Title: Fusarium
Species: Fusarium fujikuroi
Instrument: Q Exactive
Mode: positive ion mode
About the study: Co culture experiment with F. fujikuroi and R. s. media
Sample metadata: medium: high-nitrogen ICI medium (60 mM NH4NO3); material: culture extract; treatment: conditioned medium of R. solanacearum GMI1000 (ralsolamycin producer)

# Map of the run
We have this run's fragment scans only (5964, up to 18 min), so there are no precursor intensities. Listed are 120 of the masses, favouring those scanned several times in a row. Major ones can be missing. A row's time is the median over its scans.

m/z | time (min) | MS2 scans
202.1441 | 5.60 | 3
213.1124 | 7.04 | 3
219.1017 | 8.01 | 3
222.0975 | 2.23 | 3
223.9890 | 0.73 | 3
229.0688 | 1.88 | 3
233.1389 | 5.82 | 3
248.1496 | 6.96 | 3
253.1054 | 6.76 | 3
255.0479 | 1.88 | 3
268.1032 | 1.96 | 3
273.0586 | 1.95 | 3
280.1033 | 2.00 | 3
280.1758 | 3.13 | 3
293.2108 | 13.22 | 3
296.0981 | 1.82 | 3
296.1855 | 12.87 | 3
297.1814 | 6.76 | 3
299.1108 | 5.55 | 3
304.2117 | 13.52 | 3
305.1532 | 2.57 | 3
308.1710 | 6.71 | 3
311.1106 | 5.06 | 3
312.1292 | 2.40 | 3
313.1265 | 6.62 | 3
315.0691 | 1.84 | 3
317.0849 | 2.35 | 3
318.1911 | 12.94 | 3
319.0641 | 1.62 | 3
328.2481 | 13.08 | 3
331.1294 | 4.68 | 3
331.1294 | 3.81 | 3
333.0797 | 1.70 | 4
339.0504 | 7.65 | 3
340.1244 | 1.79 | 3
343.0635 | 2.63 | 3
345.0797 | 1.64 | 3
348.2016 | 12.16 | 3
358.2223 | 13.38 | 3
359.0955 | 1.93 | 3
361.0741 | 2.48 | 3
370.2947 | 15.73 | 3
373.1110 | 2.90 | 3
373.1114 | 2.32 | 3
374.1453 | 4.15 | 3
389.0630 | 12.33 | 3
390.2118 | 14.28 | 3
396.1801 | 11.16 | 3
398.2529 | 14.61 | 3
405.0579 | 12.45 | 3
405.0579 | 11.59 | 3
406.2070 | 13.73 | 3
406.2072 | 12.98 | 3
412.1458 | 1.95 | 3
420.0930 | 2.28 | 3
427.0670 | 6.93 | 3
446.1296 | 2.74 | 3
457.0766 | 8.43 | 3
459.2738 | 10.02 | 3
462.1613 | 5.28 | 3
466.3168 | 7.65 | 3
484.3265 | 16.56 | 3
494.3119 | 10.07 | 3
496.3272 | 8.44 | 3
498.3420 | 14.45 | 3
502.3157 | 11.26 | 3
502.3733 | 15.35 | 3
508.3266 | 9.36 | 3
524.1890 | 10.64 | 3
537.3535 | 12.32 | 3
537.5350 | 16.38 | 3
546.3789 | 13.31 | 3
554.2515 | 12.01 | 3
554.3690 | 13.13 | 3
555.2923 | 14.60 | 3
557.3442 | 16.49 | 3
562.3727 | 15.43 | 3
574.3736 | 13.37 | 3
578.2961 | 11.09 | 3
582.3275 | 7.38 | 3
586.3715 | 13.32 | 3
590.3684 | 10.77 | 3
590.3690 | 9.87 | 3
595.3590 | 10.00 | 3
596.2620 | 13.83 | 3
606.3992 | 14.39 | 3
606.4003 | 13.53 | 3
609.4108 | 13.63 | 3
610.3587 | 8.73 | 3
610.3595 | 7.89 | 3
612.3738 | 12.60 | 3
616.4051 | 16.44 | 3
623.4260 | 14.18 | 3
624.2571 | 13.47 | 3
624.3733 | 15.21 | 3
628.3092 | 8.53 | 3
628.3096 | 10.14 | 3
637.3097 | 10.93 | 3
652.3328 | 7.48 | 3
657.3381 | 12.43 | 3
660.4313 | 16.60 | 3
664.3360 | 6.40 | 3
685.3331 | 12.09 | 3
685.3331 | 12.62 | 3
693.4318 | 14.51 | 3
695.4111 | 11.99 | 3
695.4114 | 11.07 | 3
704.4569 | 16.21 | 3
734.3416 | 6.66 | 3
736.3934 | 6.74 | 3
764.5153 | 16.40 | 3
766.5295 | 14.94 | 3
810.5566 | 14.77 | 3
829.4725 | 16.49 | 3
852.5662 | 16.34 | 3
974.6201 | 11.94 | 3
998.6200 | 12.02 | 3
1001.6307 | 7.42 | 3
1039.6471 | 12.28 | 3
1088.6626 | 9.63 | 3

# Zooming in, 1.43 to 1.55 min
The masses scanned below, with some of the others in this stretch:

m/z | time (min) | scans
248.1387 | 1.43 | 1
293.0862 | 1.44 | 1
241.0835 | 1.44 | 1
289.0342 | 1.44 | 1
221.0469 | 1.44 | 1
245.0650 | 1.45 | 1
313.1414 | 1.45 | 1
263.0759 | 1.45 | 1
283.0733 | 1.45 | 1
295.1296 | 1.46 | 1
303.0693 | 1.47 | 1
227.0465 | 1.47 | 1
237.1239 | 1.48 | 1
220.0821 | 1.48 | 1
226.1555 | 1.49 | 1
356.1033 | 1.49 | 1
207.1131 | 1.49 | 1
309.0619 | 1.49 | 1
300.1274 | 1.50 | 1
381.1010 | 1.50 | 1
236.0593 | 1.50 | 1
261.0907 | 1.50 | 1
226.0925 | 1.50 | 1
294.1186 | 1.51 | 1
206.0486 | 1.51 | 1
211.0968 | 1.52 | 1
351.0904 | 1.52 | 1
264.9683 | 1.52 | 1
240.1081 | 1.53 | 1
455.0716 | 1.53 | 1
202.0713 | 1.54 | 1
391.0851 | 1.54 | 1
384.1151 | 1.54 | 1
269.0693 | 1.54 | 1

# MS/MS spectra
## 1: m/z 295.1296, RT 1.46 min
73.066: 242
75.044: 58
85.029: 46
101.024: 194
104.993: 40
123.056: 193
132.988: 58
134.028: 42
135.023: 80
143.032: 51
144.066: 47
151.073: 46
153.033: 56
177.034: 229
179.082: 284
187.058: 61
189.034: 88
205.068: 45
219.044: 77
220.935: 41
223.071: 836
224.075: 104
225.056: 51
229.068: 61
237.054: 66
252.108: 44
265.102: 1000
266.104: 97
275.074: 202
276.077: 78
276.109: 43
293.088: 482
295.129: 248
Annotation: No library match. Formula: undetermined. Low-mass fragments fit 123.056 C6H7N2O+, 101.024 C4H5O3+, 75.044 C3H7O2+.

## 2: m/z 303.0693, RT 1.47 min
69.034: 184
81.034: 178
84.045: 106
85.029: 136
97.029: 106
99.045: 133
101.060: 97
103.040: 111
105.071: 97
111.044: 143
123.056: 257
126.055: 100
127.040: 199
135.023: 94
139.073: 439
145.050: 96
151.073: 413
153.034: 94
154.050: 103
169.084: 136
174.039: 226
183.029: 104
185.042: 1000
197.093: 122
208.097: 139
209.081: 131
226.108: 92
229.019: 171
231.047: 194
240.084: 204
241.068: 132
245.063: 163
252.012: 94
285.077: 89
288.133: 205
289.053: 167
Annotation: Ion formula probably C10H16NaO9+. This scan alone may not settle the call. Confidence 0.71.
Fragment ions: m/z 69.034 C4H5O+; m/z 81.034 C5H5O+; m/z 85.029 C4H5O2+; m/z 97.029 C5H5O2+; m/z 99.045 C5H7O2+; m/z 101.060 C5H9O2+; m/z 103.040 C4H7O3+; m/z 105.071 C8H9+; m/z 111.044 C6H7O2+; m/z 127.040 C6H7O3+; m/z 139.073 C6H12NaO2+; m/z 145.050 C6H9O4+; m/z 151.073 C7H12NaO2+; m/z 169.084 C7H14NaO3+; m/z 183.029 C8H7O5+; m/z 185.042 C6H10NaO5+; m/z 231.047 C7H12NaO7+ (loss of C3H4O2); m/z 245.063 C8H14NaO7+ (loss of C2H2O2); m/z 289.053 C9H14NaO9+ (loss of CH2)

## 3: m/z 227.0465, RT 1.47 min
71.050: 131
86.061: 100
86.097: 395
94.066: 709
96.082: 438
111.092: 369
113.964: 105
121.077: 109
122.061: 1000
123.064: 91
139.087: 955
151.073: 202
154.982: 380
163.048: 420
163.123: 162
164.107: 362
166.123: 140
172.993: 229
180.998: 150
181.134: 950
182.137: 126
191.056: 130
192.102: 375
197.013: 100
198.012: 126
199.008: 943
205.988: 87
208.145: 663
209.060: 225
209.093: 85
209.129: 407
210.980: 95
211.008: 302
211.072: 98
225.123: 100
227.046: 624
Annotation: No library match. Formula: undetermined.

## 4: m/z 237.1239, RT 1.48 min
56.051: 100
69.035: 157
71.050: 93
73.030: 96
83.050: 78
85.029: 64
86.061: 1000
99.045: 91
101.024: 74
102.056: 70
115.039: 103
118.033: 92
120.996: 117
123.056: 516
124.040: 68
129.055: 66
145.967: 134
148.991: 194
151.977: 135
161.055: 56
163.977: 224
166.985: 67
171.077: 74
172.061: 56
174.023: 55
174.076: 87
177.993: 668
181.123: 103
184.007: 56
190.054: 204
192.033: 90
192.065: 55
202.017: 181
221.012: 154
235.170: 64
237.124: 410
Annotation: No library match. Formula: undetermined. Low-mass fragments fit 171.077 C7H11N2O3+, 129.055 C6H9O3+, 124.040 C6H6NO2+, 123.056 C6H7N2O+, 115.039 C5H7O3+, 102.056 C4H8NO2+, 101.024 C4H5O3+, 99.045 C5H7O2+, 86.061 C4H8NO+, 85.029 C4H5O2+, 83.050 C5H7O+.

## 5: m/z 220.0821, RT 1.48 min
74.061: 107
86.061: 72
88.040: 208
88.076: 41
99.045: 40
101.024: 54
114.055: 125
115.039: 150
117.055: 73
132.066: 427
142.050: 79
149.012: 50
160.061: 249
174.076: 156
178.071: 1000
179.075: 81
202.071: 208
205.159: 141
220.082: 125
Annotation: Ion C8H14NO6+, likely [M+H]+ of C8H13NO6; structure open. Confidence 0.98.
Fragment ions: m/z 74.061 C3H8NO+; m/z 86.061 C4H8NO+; m/z 88.040 C3H6NO2+; m/z 88.076 C4H10NO+; m/z 99.045 C5H7O2+; m/z 101.024 C4H5O3+; m/z 114.055 C5H8NO2+; m/z 115.039 C5H7O3+; m/z 117.055 C5H9O3+; m/z 132.066 C5H10NO3+ (loss of C3H4O3); m/z 142.050 C6H8NO3+ (loss of C2H6O3); m/z 160.061 C6H10NO4+ (loss of C2H4O2); m/z 174.076 C7H12NO4+ (loss of CH2O2); m/z 178.071 C6H12NO5+ (loss of C2H2O); m/z 202.071 C8H12NO5+ (loss of H2O); m/z 220.082 precursor

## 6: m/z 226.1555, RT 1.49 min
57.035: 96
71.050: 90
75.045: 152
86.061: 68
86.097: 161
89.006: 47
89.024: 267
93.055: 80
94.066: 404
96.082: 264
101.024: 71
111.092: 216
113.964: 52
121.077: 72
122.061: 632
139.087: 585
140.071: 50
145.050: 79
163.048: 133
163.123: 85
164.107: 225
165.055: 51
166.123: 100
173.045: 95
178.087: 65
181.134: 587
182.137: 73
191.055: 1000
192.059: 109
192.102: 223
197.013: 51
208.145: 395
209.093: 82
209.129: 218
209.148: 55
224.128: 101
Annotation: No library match. Formula: undetermined. Neutral losses: H2O to 208.145, CH3NO to 181.134. Low-mass fragments fit 163.123 C10H15N2+, 139.087 C7H11N2O+, 122.061 C7H8NO+, 121.077 C7H9N2+, 111.092 C6H11N2+, 96.082 C6H10N+, 94.066 C6H8N+, 86.097 C5H12N+, 86.061 C4H8NO+, 75.045 C3H7O2+. Commonly read as 86.097 (leucine or isoleucine immonium), though other structures fit.

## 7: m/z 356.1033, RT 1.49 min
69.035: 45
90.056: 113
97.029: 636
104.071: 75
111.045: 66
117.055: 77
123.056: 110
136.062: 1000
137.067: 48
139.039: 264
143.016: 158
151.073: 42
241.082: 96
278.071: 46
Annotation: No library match. Formula: undetermined. Low-mass fragments fit 139.039 C7H7O3+, 136.062 C5H6N5+, 123.056 C6H7N2O+, 117.055 C5H9O3+, 111.045 C6H7O2+, 104.071 C4H10NO2+, 97.029 C5H5O2+, 90.056 C3H8NO2+. Commonly read as 136.062 (protonated adenine), though other structures fit.

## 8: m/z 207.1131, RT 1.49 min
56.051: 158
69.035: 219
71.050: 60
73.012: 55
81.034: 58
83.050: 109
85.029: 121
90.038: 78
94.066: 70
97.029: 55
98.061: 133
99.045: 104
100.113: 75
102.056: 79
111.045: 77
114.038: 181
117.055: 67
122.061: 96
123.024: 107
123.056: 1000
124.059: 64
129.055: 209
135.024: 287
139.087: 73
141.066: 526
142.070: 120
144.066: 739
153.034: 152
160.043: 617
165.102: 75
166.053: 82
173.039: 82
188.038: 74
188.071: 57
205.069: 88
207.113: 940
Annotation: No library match. Formula: undetermined. Low-mass fragments fit 141.066 C6H9N2O2+, 139.087 C7H11N2O+, 123.056 C6H7N2O+, 122.061 C7H8NO+, 111.045 C6H7O2+, 102.056 C4H8NO2+, 100.113 C6H14N+, 99.045 C5H7O2+, 98.061 C5H8NO+, 97.029 C5H5O2+, 94.066 C6H8N+, 85.029 C4H5O2+, 83.050 C5H7O+, 81.034 C5H5O+.

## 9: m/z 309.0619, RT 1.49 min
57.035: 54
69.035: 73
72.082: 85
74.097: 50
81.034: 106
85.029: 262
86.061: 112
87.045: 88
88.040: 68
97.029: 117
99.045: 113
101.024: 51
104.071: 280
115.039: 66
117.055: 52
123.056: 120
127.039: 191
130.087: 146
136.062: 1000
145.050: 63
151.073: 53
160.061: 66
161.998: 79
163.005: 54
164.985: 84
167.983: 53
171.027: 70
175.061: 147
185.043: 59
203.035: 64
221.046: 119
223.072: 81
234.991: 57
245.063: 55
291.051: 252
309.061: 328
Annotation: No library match. Formula: undetermined. Low-mass fragments fit 136.062 C5H6N5+, 130.087 C6H12NO2+, 127.039 C6H7O3+, 123.056 C6H7N2O+, 115.039 C5H7O3+, 104.071 C4H10NO2+, 101.024 C4H5O3+, 99.045 C5H7O2+, 97.029 C5H5O2+, 88.040 C3H6NO2+, 87.045 C4H7O2+, 86.061 C4H8NO+, 85.029 C4H5O2+, 81.034 C5H5O+, 74.097 C4H12N+, 72.082 C4H10N+. Commonly read as 136.062 (protonated adenine), though other structures fit.

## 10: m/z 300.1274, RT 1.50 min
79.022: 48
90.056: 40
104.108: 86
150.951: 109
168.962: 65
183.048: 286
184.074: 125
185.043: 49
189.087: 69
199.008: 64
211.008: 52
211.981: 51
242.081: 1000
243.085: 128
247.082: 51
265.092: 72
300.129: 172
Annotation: Ion formula probably C10H22NO9+. This scan alone may not settle the call. Some main peaks are unassigned, so the spectrum may be mixed.

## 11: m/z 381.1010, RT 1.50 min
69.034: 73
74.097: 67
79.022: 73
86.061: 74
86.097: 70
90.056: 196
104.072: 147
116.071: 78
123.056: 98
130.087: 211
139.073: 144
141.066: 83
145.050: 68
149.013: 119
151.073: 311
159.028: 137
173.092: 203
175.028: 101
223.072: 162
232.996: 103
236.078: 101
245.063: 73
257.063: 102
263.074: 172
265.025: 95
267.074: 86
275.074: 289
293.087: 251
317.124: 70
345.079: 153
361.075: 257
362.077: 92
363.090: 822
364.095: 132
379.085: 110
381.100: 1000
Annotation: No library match. Formula: undetermined. Low-mass fragments fit 173.092 C7H13N2O3+, 141.066 C6H9N2O2+, 130.087 C6H12NO2+, 123.056 C6H7N2O+, 116.071 C5H10NO2+, 104.072 C4H10NO2+, 90.056 C3H8NO2+, 86.097 C5H12N+, 86.061 C4H8NO+, 74.097 C4H12N+.

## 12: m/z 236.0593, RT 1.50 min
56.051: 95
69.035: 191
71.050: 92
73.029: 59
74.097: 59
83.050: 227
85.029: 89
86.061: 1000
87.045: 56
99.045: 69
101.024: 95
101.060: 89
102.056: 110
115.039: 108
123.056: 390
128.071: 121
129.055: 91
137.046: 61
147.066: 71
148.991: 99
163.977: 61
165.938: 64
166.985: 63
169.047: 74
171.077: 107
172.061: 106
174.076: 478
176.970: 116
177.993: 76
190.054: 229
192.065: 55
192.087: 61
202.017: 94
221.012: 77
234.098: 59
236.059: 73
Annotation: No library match. Formula: undetermined. Neutral losses: CH2O2 to 190.054. Low-mass fragments fit 137.046 C5H5N4O+, 129.055 C6H9O3+, 128.071 C6H10NO2+, 123.056 C6H7N2O+, 115.039 C5H7O3+, 102.056 C4H8NO2+, 101.060 C5H9O2+, 101.024 C4H5O3+, 99.045 C5H7O2+, 87.045 C4H7O2+, 86.061 C4H8NO+, 85.029 C4H5O2+, 83.050 C5H7O+.

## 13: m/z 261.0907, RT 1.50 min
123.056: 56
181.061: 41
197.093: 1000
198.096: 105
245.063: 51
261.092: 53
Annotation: Ion formula probably C10H17N2O4S+. Confidence 0.59.
Fragment ions: m/z 123.056 C6H7N2O+; m/z 181.061 C8H9N2O3+; m/z 197.093 C9H13N2O3+ (loss of CH4OS); m/z 261.092 precursor

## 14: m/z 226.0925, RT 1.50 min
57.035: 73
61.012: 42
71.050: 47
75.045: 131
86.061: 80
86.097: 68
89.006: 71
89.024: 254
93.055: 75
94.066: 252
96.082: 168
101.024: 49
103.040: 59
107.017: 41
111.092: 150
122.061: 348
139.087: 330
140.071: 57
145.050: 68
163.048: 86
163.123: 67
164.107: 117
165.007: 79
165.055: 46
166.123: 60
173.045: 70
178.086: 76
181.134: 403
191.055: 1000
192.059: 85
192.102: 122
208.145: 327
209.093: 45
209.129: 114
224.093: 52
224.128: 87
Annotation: Composition C7H16NO7+; not identified further. This scan alone may not settle the call.

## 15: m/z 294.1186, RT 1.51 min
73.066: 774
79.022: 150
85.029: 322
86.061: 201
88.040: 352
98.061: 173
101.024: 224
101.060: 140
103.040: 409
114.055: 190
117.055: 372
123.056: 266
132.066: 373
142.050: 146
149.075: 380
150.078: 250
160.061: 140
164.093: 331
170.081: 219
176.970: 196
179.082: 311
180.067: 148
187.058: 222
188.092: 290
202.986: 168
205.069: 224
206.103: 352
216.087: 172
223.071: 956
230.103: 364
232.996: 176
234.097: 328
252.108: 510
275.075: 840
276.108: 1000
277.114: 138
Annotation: Ion C11H20NO8+, likely [M+H]+ of C11H19NO8; structure open. Confidence 0.95.
Fragment ions: m/z 73.066 C4H9O+; m/z 85.029 C4H5O2+; m/z 86.061 C4H8NO+; m/z 88.040 C3H6NO2+; m/z 98.061 C5H8NO+; m/z 101.024 C4H5O3+; m/z 101.060 C5H9O2+; m/z 103.040 C4H7O3+; m/z 114.055 C5H8NO2+; m/z 117.055 C5H9O3+; m/z 132.066 C5H10NO3+; m/z 142.050 C6H8NO3+; m/z 160.061 C6H10NO4+; m/z 164.093 C6H14NO4+; m/z 170.081 C8H12NO3+; m/z 180.067 C9H10NO3+; m/z 188.092 C8H14NO4+; m/z 206.103 C8H16NO5+ (loss of C3H4O3); m/z 216.087 C9H14NO5+ (loss of C2H6O3); m/z 230.103 C10H16NO5+ (loss of CH2O2 + H2O); m/z 234.097 C9H16NO6+ (loss of C2H4O2); m/z 252.108 C9H18NO7+ (loss of C2H2O); m/z 276.108 C11H18NO7+ (loss of H2O)

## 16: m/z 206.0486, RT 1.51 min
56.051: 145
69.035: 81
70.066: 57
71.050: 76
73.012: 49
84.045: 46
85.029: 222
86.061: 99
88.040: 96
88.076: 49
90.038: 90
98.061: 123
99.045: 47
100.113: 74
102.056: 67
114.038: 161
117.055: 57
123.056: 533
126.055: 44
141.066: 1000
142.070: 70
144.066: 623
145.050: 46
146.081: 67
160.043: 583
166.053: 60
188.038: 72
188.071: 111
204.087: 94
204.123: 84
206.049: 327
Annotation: Ion formula probably C7H12NO4S+. This spectrum alone may not be enough to confirm it. Confidence 0.75.
Possible structures for C7H11NO4S [M+H]+ (probability): 12% CC1(C(=O)O)NC(C(=O)O)CCS1 (in silico); 11% 1,4-thiazepane-3,5-dicarboxylic acid, O=C(O)C1CCSCC(C(=O)O)N1; 3% 2-ethyl-1,3-thiazolidine-2,4-dicarboxylic acid, CCC1(C(=O)O)NC(C(=O)O)CS1; 74% not listed
Fragment ions: m/z 56.051 C3H6N+; m/z 69.035 C4H5O+; m/z 70.066 C4H8N+; m/z 71.050 C4H7O+; m/z 73.012 C3H5S+; m/z 84.045 C4H6NO+; m/z 85.029 C4H5O2+; m/z 86.061 C4H8NO+; m/z 88.040 C3H6NO2+; m/z 88.076 C4H10NO+; m/z 90.038 C3H8NS+; m/z 98.061 C5H8NO+; m/z 99.045 C5H7O2+; m/z 102.056 C4H8NO2+; m/z 114.038 C5H8NS+ (loss of C2H4O4); m/z 117.055 C5H9O3+ (loss of C2H3NOS); m/z 126.055 C6H8NO2+ (loss of CH4O2S); m/z 144.066 C6H10NO3+ (loss of CH2OS); m/z 145.050 C6H9O4+ (loss of CH3NS); m/z 146.081 C6H12NO3+ (loss of COS); m/z 160.043 C6H10NO2S+ (loss of CH2O2); m/z 188.038 C7H10NO3S+ (loss of H2O); m/z 206.049 precursor

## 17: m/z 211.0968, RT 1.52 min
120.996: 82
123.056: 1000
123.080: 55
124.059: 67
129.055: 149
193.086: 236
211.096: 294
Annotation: Composition C11H15O4+; not identified further. This scan alone may not settle the call. Some main peaks are unassigned, so the spectrum may be mixed.

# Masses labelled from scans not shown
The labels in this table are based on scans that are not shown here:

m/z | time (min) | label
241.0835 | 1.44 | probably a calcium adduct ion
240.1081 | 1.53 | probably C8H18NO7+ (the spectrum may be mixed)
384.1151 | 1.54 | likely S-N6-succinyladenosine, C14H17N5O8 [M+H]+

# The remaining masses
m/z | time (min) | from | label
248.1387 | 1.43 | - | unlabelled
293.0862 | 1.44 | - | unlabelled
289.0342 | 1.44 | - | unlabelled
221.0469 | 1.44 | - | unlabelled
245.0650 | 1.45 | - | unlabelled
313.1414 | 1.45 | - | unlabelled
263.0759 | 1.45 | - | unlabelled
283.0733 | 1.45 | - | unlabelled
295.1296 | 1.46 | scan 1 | unlabelled
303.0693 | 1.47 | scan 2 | tentatively C10H16NaO9+
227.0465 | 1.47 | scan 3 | unlabelled
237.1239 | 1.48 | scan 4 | unlabelled
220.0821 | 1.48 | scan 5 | probably C8H13NO6 [M+H]+
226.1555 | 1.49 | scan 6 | unlabelled
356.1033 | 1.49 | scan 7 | unlabelled
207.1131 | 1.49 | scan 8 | unlabelled
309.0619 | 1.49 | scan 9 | unlabelled
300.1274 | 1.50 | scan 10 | tentatively C10H22NO9+ (the spectrum may be mixed)
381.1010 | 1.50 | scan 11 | unlabelled
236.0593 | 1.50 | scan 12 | unlabelled
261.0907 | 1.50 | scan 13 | tentatively C10H17N2O4S+
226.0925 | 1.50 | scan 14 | probably C7H16NO7+
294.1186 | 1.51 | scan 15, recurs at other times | probably C11H19NO8 [M+H]+ (perhaps background, or a peak's tail)
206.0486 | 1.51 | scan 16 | tentatively C7H12NO4S+
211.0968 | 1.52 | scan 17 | probably C11H15O4+ (the spectrum may be mixed)
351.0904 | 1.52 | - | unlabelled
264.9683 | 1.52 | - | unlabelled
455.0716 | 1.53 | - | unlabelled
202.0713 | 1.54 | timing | probably [M+H-H2O]+ of the molecule that gives 220.0821 (C8H13NO6)
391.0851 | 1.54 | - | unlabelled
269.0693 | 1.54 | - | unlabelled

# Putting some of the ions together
- At 1.48 min, 2 masses probably come from one molecule, C8H13NO6: 220.0821 [M+H]+ and 202.0713 [M+H-H2O]+.